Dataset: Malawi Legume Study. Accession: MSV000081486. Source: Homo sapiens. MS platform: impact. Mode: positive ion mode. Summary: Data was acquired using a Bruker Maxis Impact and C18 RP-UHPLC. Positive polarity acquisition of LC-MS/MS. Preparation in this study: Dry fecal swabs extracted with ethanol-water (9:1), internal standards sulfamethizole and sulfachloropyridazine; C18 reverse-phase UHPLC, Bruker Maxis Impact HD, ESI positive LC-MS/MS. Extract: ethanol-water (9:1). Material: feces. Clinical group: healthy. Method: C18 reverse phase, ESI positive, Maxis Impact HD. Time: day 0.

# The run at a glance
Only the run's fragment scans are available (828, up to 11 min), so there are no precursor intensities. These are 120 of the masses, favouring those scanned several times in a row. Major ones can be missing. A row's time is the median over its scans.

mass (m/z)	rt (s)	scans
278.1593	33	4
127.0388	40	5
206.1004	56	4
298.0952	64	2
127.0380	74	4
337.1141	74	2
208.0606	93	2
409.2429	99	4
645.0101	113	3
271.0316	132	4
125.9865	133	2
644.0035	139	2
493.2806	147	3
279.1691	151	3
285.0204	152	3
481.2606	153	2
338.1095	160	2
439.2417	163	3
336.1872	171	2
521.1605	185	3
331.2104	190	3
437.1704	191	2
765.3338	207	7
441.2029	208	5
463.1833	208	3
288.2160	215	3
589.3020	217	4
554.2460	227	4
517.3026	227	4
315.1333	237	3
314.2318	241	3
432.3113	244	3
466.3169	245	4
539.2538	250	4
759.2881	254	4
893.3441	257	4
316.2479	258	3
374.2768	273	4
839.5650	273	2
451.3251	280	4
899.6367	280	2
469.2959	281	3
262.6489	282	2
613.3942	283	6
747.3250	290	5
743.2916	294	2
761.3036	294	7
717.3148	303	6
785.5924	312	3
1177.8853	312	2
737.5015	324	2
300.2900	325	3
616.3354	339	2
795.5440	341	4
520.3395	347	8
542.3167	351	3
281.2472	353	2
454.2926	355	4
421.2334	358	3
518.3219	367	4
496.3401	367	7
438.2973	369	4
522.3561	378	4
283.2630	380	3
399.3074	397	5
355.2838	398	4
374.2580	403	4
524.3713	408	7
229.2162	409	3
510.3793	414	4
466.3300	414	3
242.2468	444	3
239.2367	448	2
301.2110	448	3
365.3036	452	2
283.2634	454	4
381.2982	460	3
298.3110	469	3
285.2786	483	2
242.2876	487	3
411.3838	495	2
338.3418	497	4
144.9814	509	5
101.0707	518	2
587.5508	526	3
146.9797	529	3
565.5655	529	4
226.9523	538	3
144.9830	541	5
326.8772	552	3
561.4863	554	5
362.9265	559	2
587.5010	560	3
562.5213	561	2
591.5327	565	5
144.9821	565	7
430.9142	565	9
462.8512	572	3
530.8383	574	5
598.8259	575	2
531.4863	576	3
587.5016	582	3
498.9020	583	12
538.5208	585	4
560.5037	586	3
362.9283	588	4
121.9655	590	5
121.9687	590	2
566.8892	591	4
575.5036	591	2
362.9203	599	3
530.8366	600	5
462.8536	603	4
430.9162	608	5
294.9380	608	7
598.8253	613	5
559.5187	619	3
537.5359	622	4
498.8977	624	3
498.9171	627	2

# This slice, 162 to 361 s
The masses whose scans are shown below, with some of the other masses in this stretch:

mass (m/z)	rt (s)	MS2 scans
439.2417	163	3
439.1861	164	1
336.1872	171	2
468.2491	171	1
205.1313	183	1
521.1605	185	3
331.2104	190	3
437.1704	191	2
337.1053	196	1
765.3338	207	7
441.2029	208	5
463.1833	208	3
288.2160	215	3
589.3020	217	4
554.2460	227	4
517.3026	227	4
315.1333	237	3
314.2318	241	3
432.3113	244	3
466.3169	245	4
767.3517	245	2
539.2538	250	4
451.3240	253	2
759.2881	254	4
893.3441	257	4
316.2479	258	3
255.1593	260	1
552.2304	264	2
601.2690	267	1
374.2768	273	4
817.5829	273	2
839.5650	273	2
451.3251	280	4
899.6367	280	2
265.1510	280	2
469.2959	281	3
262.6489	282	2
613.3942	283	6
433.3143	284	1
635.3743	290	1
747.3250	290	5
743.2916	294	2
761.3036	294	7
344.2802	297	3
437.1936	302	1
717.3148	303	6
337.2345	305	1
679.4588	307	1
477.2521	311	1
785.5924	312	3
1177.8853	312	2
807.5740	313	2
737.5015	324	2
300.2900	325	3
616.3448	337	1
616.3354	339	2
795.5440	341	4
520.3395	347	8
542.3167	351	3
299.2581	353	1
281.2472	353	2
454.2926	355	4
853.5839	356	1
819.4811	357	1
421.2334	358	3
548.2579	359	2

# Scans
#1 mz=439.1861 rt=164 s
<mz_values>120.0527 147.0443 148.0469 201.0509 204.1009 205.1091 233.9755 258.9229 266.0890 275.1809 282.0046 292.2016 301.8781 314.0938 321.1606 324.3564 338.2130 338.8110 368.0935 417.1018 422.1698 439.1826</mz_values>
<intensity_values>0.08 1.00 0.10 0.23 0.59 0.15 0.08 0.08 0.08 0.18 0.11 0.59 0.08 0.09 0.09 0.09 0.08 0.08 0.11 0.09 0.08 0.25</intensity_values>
Tentative composition C24H27N2O6+.

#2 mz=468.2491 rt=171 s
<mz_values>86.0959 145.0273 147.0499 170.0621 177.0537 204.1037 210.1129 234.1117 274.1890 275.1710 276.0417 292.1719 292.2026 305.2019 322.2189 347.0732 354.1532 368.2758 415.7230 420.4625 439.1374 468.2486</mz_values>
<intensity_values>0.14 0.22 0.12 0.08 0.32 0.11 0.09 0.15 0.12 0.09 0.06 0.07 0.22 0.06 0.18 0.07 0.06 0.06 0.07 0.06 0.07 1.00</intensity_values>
Ion C26H34N3O5+, likely [M+H]+ of C26H33N3O5; structure open.

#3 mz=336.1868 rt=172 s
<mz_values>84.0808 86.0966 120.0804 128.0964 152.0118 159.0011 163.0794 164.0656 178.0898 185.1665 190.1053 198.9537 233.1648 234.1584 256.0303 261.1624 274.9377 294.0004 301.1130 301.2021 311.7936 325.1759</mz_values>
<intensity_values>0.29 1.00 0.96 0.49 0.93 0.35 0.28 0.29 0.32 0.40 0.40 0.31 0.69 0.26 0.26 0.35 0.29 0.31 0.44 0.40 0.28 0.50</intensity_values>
By mass alone: 120.0804 C8H10N+, 86.0966 C5H12N+, 84.0808 C5H10N+. Often a marker: 120.0804 (phenylalanine immonium), 86.0966 (leucine or isoleucine immonium), 84.0808 (lysine or pipecolate immonium); isomers are possible. No confident formula. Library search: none.

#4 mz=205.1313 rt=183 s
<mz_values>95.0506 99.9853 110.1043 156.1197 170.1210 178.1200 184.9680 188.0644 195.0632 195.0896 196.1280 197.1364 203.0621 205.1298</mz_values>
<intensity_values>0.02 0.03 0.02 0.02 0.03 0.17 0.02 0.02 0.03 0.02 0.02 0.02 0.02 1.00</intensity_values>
Composition C10H18N2NaO+; not identified further. This scan alone may not settle the call.

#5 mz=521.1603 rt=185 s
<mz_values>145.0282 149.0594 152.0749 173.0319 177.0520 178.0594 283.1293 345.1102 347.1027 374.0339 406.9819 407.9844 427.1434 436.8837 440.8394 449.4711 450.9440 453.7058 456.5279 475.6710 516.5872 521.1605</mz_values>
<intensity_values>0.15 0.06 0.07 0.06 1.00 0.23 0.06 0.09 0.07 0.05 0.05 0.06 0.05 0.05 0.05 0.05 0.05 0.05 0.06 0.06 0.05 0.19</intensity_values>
Tentative composition C24H29N2O9S+. This scan alone may not settle the call.

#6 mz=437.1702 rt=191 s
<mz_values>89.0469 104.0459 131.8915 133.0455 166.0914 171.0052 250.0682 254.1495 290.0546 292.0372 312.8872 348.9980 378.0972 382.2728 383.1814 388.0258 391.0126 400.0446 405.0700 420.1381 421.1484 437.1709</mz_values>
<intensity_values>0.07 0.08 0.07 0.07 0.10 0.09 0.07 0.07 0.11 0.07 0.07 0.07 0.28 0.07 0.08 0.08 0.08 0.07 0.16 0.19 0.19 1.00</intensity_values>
Tentative composition C24H25N2O6+. This scan alone may not settle the call.

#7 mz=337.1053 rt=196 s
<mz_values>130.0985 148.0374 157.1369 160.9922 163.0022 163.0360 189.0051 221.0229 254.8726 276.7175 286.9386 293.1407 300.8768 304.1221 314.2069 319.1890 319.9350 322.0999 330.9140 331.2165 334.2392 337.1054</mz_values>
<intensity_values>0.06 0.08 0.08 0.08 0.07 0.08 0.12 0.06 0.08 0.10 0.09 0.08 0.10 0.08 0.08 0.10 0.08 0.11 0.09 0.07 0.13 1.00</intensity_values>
Tentative composition C18H18NaO5+. This ion alone may not settle the call.

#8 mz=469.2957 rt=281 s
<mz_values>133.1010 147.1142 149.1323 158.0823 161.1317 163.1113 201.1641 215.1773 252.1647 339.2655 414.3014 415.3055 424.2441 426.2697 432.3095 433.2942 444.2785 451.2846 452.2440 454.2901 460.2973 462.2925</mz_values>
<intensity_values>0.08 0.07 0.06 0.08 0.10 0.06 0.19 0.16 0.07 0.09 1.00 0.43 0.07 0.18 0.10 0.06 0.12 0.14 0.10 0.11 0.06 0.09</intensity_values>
Mass differences fit H2O to 451.2846. By mass alone: 149.1323 C11H17+, 133.1010 C10H13+. No confident formula. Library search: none.

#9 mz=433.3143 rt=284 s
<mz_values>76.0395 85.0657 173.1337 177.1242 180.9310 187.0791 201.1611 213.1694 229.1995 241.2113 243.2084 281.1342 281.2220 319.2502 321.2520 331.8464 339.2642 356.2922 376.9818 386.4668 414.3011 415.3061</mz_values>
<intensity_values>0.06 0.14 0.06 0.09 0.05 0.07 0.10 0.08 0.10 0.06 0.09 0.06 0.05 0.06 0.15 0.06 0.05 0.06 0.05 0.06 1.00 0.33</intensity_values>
Tentative composition C26H42NO4+. The selected precursor is its M+1 isotope peak.

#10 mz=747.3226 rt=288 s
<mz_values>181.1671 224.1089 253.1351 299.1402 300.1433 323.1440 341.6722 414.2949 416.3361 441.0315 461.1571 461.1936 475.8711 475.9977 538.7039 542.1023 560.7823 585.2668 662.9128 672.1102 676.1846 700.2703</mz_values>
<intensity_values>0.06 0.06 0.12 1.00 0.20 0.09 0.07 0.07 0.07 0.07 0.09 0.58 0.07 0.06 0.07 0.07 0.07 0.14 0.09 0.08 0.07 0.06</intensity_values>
Tentative composition C39H47N4O11+. This scan alone may not settle the call.
Fragment ions:
585.2668 = C30H39N3O9+•
461.1936 = C23H29N2O8+
461.1571 = C22H25N2O9+
299.1402 = C17H19N2O3+
Candidates for C39H46N4O11 [M+H]+, with the chance of each:
C=CC1=C(C)C(=Cc2[nH]c(Cc3[nH]c(C=C4NC(=O)C(C)=C4C=C)c(C)c3CCC(=O)OCC3OC(O)C(O)C(O)C3O)c(CCC(=O)O)c2C)NC1=O 0.25
C=CC1=C(C)C(=Cc2[nH]c(Cc3[nH]c(C=C4NC(=O)C(C)=C4C=C)c(C)c3CCC(=O)O)c(CCC(=O)OC3OC(CO)C(O)C(O)C3O)c2C)NC1=O 0.13
none of these 0.62

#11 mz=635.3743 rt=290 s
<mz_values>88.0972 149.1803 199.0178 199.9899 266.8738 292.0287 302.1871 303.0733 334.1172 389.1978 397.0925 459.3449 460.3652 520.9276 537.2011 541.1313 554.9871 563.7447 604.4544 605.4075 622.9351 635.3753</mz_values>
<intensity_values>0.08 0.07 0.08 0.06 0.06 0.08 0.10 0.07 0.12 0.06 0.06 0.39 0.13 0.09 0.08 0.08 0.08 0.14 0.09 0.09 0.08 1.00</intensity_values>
Tentative composition C33H56NaO10+. This scan alone may not settle the call.

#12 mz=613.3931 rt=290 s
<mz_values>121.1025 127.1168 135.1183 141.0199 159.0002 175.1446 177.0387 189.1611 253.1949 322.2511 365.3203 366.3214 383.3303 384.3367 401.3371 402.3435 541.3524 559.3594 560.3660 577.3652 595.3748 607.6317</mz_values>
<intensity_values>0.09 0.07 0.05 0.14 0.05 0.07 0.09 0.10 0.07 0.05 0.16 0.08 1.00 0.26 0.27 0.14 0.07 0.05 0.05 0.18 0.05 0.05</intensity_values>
Composition C33H57O10+; not identified further. This scan alone may not settle the call.

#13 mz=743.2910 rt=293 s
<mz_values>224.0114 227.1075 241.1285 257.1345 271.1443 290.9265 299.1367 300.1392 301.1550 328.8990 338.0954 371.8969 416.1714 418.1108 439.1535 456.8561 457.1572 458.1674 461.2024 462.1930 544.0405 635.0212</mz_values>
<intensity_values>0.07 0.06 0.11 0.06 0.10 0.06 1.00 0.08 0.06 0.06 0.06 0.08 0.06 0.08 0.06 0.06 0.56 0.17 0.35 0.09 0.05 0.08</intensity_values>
Tentative composition C39H43N4O11+. Class: Tetrapyrroles and derivatives.
Fragment ions:
462.1930 = C27H28NO6+
458.1674 = C20H28NO11+
457.1572 = C18H25N4O10+
439.1535 = C28H23O5+
418.1108 = C15H20N3O11+
416.1714 = C22H26NO7+
301.1550 = C17H21N2O3+
299.1367 = C14H21NO6+•
271.1443 = C16H19N2O2+
257.1345 = C8H21N2O7+
241.1285 = C9H21O7+
227.1075 = C15H15O2+

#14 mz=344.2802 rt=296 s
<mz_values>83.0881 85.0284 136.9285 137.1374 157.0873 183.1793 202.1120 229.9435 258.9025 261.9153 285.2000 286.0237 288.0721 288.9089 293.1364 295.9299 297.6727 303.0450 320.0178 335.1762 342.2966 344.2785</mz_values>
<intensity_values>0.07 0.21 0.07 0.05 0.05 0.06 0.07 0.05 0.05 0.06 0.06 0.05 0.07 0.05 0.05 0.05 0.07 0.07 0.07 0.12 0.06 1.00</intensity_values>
Composition C19H38NO4+; not identified further. This scan alone may not settle the call.

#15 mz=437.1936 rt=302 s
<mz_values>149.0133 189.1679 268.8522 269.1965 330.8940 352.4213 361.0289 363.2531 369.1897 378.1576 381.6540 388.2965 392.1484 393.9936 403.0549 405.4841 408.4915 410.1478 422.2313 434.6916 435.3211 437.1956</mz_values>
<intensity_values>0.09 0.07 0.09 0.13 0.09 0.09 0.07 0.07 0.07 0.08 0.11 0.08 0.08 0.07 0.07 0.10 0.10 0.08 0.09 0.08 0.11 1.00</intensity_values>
Tentative composition C24H30NaO6+. This ion alone may not settle the call.

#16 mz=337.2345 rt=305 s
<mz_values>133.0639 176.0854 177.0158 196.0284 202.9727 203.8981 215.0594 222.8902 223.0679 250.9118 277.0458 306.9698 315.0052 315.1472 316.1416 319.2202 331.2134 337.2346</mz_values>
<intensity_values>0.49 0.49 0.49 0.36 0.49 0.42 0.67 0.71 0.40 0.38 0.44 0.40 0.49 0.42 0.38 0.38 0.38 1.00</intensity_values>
Tentative composition C18H34NaO4+. This ion alone may not settle the call.

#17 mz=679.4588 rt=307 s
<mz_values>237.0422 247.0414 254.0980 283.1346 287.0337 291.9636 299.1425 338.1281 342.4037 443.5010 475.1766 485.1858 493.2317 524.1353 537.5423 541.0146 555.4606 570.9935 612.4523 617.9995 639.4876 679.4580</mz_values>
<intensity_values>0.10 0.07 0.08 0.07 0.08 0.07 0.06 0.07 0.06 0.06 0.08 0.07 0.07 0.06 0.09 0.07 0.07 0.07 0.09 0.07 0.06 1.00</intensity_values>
Tentative composition C33H68NaO12+. This ion alone may not settle the call.

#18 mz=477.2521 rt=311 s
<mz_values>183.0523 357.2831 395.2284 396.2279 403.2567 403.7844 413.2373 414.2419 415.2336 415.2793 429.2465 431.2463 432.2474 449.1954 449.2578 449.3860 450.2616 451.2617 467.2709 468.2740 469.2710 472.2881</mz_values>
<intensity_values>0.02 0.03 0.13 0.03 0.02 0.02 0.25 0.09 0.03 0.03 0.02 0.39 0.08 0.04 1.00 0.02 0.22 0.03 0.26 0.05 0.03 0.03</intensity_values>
Mass differences fit CO to 449.2578, CH2O2 to 431.2463, CH2O2 + H2O to 413.2373. No confident formula. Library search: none.

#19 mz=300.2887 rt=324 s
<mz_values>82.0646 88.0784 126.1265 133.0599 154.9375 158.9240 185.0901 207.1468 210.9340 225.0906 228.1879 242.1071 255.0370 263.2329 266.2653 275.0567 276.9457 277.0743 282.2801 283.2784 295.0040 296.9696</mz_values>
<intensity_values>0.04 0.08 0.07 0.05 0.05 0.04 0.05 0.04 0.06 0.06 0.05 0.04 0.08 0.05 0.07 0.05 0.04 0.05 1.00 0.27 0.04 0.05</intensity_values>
Tentative composition C18H38NO2+.
Fragment ions:
282.2801 = C18H36NO+
82.0646 = C5H8N+

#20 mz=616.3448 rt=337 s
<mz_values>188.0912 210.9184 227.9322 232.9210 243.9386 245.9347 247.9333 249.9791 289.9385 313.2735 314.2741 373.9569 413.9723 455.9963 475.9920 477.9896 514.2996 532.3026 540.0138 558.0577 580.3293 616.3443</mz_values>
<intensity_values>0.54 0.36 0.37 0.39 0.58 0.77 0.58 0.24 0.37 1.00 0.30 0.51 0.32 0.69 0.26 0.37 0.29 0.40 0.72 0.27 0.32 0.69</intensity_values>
Composition C27H55NO12P+; not identified further. This scan alone may not settle the call. Some main peaks are unassigned, so the spectrum may be mixed.

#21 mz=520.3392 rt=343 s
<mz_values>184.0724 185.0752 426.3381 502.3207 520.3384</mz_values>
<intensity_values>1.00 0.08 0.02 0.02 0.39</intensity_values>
Composition C26H51NO7P+; not identified further. Class: Glycerophospholipids. This scan alone may not settle the call.

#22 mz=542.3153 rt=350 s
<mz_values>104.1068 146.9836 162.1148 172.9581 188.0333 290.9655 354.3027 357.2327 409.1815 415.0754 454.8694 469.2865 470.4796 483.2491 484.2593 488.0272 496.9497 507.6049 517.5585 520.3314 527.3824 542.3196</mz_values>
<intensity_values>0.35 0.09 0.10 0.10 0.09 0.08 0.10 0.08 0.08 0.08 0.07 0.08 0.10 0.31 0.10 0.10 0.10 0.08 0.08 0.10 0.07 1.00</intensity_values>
By mass alone: 104.1068 C5H14NO+. Often a marker: 104.1068 (choline); isomers are possible. No confident formula. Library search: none.

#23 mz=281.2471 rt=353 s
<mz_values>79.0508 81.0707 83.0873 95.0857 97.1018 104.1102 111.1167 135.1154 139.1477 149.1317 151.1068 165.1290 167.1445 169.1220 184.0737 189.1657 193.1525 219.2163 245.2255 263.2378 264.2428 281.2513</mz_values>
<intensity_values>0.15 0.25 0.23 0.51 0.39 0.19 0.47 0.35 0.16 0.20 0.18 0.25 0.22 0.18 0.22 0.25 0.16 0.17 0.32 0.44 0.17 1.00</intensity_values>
Mass differences fit H2O to 263.2378, 2 H2O to 245.2255. Candidate ion formulas, none certain: C18H33O2+ 0.82. Under C18H33O2+: assigned product ions: 263.2378 C18H31O+, 169.1220 C10H17O2+, 149.1317 C11H17+, 139.1477 C10H19+, 111.1167 C8H15+, 97.1018 C7H13+, 95.0857 C7H11+, 81.0707 C6H9+. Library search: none.

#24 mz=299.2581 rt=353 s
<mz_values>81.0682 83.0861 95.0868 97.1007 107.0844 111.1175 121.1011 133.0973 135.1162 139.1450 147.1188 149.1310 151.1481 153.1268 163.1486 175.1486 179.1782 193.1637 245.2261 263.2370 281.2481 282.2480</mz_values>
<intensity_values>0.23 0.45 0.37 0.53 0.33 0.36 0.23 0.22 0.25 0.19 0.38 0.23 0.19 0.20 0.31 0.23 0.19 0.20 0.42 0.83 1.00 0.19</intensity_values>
Composition C18H35O3+; not identified further.
Fragment ions:
281.2481 = C18H33O2+
263.2370 = C18H31O+
245.2261 = C18H29+
163.1486 = C12H19+
153.1268 = C10H17O+
151.1481 = C11H19+
135.1162 = C10H15+
121.1011 = C9H13+
111.1175 = C8H15+
97.1007 = C7H13+
83.0861 = C6H11+

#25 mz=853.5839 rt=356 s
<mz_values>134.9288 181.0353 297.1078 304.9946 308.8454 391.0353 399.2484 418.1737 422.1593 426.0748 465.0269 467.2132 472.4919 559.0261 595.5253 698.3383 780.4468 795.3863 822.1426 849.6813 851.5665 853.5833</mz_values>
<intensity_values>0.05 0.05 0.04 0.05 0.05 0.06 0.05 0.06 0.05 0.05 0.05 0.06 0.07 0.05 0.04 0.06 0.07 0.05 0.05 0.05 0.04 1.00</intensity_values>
Tentative composition C42H86NaO15+. This ion alone may not settle the call.

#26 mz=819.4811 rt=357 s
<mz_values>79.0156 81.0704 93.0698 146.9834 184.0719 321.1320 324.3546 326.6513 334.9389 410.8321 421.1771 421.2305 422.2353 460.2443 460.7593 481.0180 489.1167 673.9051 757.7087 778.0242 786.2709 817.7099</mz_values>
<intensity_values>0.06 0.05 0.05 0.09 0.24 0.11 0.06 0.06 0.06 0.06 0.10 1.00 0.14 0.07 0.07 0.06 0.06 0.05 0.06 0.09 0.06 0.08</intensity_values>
By mass alone: 93.0698 C7H9+, 81.0704 C6H9+. No confident formula. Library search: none.

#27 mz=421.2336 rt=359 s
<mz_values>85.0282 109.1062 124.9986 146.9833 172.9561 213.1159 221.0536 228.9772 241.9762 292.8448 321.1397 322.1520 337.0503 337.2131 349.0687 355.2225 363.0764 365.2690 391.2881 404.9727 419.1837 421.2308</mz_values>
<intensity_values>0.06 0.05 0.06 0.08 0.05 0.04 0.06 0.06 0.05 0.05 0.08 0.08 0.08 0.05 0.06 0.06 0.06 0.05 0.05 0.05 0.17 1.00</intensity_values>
Composition C18H39NaO7P+; not identified further. This scan alone may not settle the call.

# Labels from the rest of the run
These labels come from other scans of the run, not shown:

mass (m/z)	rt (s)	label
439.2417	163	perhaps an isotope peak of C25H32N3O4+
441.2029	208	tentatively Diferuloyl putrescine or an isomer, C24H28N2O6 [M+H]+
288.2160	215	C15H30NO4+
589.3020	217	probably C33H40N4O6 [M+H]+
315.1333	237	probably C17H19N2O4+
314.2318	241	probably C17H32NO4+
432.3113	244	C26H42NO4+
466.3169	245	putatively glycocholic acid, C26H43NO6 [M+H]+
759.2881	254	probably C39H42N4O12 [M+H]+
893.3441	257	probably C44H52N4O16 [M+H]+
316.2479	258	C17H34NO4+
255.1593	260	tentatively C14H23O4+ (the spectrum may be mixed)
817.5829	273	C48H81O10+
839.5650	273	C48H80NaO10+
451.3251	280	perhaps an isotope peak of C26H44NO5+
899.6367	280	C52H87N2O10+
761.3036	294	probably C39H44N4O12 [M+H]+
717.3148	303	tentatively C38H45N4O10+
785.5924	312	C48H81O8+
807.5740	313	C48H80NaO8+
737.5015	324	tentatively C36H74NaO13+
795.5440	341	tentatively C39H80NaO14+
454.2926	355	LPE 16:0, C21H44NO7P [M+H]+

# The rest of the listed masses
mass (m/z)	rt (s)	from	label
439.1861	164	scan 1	tentatively C24H27N2O6+
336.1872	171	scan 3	unknown
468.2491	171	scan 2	probably C26H33N3O5 [M+H]+
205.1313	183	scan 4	probably C10H18N2NaO+
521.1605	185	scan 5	tentatively C24H29N2O9S+
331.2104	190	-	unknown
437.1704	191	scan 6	tentatively C24H25N2O6+
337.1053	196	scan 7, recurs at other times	tentatively C18H18NaO5+ (perhaps background, or a peak's tail)
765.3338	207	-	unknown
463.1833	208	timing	probably [M+Na]+ of the molecule that gives 441.2029 (tentatively Diferuloyl putrescine or an isomer)
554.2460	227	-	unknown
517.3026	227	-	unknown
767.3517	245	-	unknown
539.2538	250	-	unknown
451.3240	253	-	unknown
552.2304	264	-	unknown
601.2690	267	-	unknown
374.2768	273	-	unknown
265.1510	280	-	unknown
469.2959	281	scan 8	unknown
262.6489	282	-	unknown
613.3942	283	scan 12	probably C33H57O10+
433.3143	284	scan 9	perhaps an isotope peak of C26H42NO4+
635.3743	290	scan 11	tentatively C33H56NaO10+
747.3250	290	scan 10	tentatively C39H47N4O11+
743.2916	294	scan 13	tentatively C39H43N4O11+
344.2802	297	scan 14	probably C19H38NO4+
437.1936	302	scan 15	tentatively C24H30NaO6+
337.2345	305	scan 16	tentatively C18H34NaO4+
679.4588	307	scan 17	tentatively C33H68NaO12+
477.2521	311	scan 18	unknown
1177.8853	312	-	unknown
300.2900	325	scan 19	tentatively C18H38NO2+
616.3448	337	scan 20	probably C27H55NO12P+ (the spectrum may be mixed)
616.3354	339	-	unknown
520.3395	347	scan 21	probably C26H51NO7P+
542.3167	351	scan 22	unknown
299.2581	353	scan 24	C18H35O3+
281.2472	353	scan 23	unknown
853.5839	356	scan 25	tentatively C42H86NaO15+
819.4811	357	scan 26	unknown
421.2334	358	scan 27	probably C18H39NaO7P+
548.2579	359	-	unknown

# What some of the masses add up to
- At 208 s, 2 masses probably come from one molecule, tentatively Diferuloyl putrescine or an isomer (C24H28N2O6): 441.2029 [M+H]+ and 463.1833 [M+Na]+.